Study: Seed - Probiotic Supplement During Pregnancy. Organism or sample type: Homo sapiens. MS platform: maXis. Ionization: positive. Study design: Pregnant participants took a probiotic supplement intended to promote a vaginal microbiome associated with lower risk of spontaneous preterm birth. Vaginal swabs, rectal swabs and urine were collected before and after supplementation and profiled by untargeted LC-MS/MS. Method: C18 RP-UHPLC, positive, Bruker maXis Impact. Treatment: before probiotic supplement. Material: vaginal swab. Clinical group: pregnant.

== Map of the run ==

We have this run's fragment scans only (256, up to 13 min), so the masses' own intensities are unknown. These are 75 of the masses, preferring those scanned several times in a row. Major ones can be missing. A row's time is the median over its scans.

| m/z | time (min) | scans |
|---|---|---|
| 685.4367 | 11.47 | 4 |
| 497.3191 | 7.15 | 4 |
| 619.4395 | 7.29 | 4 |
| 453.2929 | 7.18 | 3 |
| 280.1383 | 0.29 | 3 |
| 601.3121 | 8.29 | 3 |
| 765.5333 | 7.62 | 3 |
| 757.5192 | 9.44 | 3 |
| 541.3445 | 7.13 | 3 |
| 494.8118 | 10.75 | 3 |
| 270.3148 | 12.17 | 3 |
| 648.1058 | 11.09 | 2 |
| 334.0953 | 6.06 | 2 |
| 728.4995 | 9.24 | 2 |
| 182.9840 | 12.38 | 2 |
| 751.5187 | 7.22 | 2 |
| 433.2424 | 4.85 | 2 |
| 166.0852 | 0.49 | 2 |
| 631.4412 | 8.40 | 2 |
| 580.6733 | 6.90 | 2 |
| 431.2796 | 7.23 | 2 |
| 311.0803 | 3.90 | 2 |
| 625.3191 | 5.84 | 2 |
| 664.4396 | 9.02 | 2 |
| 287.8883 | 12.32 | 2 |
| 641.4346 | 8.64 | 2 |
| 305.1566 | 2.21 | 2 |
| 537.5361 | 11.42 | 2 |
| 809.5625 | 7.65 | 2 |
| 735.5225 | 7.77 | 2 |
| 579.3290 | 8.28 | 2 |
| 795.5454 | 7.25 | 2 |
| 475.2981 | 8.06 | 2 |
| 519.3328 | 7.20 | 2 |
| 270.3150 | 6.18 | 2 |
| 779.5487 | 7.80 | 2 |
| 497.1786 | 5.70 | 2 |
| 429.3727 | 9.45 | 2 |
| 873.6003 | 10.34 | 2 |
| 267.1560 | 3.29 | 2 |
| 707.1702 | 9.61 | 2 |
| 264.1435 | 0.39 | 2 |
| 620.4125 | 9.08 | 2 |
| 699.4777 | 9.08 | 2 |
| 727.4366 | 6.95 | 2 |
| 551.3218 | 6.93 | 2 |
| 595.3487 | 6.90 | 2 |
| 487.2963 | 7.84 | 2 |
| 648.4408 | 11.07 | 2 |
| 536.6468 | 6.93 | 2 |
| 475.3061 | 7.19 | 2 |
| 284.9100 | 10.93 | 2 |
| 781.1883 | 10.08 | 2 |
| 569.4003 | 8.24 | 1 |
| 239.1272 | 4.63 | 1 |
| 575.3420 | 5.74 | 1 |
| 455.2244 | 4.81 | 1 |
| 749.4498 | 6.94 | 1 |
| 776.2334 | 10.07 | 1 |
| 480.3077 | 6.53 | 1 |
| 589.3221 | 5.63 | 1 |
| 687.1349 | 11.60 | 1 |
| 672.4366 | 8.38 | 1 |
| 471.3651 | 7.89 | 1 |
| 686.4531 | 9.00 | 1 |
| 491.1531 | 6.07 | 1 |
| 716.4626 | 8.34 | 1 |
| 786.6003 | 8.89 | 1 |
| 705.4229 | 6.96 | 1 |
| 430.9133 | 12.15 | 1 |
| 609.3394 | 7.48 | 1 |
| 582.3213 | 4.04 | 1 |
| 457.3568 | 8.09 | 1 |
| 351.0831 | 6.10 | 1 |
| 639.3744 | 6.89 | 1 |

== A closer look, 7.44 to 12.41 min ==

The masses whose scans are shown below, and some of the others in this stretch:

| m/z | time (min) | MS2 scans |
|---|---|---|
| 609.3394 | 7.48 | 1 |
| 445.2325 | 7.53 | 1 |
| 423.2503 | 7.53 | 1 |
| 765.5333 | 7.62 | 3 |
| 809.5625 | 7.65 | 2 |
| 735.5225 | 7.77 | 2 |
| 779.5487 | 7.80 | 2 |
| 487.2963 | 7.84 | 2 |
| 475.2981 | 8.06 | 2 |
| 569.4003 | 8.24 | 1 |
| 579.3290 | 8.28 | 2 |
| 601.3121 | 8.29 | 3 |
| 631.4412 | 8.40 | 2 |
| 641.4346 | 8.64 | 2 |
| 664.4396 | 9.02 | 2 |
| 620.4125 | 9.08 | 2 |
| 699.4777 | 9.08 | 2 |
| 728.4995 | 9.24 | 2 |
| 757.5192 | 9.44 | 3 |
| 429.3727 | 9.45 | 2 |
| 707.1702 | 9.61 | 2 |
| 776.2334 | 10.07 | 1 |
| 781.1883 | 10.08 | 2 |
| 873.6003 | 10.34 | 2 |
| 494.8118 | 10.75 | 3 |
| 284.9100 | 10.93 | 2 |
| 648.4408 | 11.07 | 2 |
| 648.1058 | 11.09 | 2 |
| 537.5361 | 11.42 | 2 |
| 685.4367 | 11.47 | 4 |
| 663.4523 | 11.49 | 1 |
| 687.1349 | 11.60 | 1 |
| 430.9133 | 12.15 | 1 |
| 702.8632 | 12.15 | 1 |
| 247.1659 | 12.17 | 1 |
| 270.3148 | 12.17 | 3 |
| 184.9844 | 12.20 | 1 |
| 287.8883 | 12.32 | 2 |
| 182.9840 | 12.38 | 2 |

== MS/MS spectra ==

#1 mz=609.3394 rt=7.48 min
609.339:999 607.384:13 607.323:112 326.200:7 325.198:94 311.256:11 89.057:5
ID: Ion formula probably C34H50NaO8+.

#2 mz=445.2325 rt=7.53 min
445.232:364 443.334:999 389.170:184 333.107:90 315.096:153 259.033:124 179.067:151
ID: Ion formula probably C20H39NaO7P+.

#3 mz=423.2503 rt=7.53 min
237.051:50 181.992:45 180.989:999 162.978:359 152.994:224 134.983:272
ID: Tentatively dibutyl 2-dibutoxyphosphorylbutanedioate, CCCCOC(=O)CC(C(=O)OCCCC)P(=O)(OCCCC)OCCCC (C20H39O7P, [M+H]+). Estimated probability 0.64.
Assigned peaks: m/z 134.983 C3H4O4P+ | m/z 152.994 C3H6O5P+ | m/z 162.978 C4H4O5P+ | m/z 180.989 C4H6O6P+ | m/z 237.051 C8H14O6P+
Ranked candidates for C20H39O7P [M+H]+: 64% dibutyl 2-dibutoxyphosphorylbutanedioate, CCCCOC(=O)CC(C(=O)OCCCC)P(=O)(OCCCC)OCCCC | 36% none of these

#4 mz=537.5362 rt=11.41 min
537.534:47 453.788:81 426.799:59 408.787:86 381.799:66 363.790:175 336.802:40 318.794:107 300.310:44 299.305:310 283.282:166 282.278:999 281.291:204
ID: [M+H]+ of C34H68N2O2; a weak lead is N-[2-(hexadecanoylamino)ethyl]hexadecanamide, CCCCCCCCCCCCCCCC(=O)NCCNC(=O)CCCCCCCCCCCCCCC or something close to it. This scan alone may not settle the call. Estimated probability 0.68.
Assigned peaks: m/z 282.278 C18H36NO+ | m/z 299.305 C18H39N2O+ | m/z 537.534 C34H69N2O2+ (precursor)

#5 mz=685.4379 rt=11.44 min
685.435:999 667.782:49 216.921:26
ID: Ion formula probably C42H63NaO4P+. Another ion of the same compound would help confirm this.

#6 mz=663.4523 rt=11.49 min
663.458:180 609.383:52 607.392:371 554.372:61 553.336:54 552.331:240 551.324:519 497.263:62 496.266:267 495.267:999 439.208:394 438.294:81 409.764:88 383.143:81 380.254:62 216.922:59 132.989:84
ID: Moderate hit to Tris(2,4-di-tert-butylphenyl)phosphate, c1cc(C(C)(C)C)cc(C(C)(C)C)c1OP(=O)(Oc1ccc(C(C)(C)C)cc1C(C)(C)C)Oc1ccc(C(C)(C)C)cc1C(C)(C)C; C42H63O4P as [M+H]+. The formula is firmer than the structure.
Assigned peaks: m/z 383.143 C22H24O4P+ | m/z 439.208 C26H32O4P+ | m/z 495.267 C30H40O4P+ | m/z 551.324 C34H48O4P+ | m/z 607.392 C38H56O4P+ | m/z 663.458 C42H64O4P+ (precursor)

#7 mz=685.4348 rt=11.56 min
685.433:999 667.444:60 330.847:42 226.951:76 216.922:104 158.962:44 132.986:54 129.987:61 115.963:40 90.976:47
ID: Comes out with scan 6, and together they fit one molecule, C42H63O4P, as [M+H]+ there and [M+Na]+ here. The ion is then C42H63NaO4P+.

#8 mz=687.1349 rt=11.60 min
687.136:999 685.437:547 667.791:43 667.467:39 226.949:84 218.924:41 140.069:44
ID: Reads as inorganic or metal-containing ion. This scan alone may not settle the call. Estimated probability 0.66.

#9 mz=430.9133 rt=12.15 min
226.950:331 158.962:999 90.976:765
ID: Reads as salt cluster ion. Estimated probability 0.80.

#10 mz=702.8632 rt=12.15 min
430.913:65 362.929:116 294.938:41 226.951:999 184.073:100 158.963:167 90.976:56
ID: Reads as salt cluster ion. Estimated probability 0.82.

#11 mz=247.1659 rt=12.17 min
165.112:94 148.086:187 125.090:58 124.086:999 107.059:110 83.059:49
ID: Ion formula probably C12H19N6+. Estimated probability 0.74.
Assigned peaks: m/z 83.059 C4H7N2+ | m/z 107.059 C6H7N2+ | m/z 124.086 C6H10N3+ | m/z 148.086 C8H10N3+ | m/z 165.112 C8H13N4+

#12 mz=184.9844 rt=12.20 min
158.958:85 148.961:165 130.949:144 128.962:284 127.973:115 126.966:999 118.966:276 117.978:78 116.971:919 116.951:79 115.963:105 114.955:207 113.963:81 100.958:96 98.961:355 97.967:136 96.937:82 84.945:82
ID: Reads as inorganic or metal-containing ion. Estimated probability 0.80.

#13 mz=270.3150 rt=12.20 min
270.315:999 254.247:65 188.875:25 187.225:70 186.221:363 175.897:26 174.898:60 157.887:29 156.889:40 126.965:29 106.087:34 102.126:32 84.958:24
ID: Ion formula C18H40N+; adduct and structure open. This scan alone may not settle the call. Estimated probability 0.95.
Assigned peaks: m/z 186.221 C12H28N+ | m/z 270.315 C18H40N+ (precursor)

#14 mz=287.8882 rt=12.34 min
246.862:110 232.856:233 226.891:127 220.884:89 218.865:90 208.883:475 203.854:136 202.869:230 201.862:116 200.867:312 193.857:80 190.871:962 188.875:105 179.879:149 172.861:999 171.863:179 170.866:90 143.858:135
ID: Reads as inorganic or metal-containing ion. Estimated probability 0.80.

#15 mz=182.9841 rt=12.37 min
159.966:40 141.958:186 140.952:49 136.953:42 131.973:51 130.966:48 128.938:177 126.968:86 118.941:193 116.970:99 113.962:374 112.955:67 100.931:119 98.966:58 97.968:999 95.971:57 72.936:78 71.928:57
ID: Reads as inorganic or metal-containing ion. Estimated probability 0.80.

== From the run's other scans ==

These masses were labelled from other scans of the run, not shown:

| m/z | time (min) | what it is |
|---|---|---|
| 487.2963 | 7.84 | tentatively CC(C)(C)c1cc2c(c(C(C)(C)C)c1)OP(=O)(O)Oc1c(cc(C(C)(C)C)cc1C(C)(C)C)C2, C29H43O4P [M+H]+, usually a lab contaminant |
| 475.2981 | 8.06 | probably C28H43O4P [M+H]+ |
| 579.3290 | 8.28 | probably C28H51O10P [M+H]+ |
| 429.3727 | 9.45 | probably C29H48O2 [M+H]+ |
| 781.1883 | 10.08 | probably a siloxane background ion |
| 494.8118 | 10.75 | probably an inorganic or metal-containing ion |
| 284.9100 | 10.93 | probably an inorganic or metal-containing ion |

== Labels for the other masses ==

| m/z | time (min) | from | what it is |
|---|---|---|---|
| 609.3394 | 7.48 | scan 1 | tentatively C34H50NaO8+ |
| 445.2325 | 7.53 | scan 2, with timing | probably [M+Na]+ of the molecule that gives 423.2503 (tentatively dibutyl 2-dibutoxyphosphorylbutanedioate), usually a lab contaminant |
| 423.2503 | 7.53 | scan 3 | tentatively dibutyl 2-dibutoxyphosphorylbutanedioate, C20H39O7P [M+H]+, usually a lab contaminant |
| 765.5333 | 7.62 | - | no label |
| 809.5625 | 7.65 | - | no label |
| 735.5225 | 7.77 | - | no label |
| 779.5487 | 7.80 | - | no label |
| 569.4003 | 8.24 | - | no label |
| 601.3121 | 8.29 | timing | probably [M+Na]+ of the molecule that gives 579.3290 (C28H51O10P) |
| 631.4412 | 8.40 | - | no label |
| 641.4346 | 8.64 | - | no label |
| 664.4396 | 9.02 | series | probably an ethoxylated polymer, one of a series with steps of C2H4O |
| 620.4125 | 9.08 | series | probably an ethoxylated polymer, one of a series with steps of C2H4O |
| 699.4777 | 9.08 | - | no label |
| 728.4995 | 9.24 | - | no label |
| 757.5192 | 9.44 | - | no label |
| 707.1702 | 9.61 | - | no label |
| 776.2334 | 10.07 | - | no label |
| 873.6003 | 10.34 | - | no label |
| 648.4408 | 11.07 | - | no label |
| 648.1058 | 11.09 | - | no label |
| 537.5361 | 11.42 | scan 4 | tentatively N-[2-(hexadecanoylamino)ethyl]hexadecanamide or an isomer, C34H68N2O2 [M+H]+, usually a lab contaminant |
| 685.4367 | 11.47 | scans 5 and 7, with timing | probably [M+Na]+ of the molecule that gives 663.4523 (tentatively Tris(2,4-di-tert-butylphenyl)phosphate or an isomer), usually a lab contaminant |
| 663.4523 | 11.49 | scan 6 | tentatively Tris(2,4-di-tert-butylphenyl)phosphate or an isomer, C42H63O4P [M+H]+, usually a lab contaminant |
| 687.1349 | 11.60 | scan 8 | probably an inorganic or metal-containing ion |
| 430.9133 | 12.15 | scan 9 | probably a salt cluster ion |
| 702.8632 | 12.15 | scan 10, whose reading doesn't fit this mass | no label |
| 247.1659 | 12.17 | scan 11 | tentatively C12H19N6+ |
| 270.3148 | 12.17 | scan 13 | probably C18H40N+ |
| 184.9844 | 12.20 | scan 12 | probably an inorganic or metal-containing ion |
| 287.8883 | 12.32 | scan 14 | probably an inorganic or metal-containing ion |
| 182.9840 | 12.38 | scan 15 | probably an inorganic or metal-containing ion |

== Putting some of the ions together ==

- At 7.53 min, 2 masses probably come from one molecule, tentatively dibutyl 2-dibutoxyphosphorylbutanedioate (C20H39O7P), usually a lab contaminant: 423.2503 [M+H]+ and 445.2325 [M+Na]+.
- At 8.28 min, 2 masses probably come from one molecule, C28H51O10P: 579.3290 [M+H]+ and 601.3121 [M+Na]+.
- At 11.49 min, 2 masses probably come from one molecule, tentatively Tris(2,4-di-tert-butylphenyl)phosphate or an isomer (C42H63O4P), usually a lab contaminant: 663.4523 [M+H]+ and 685.4367 [M+Na]+.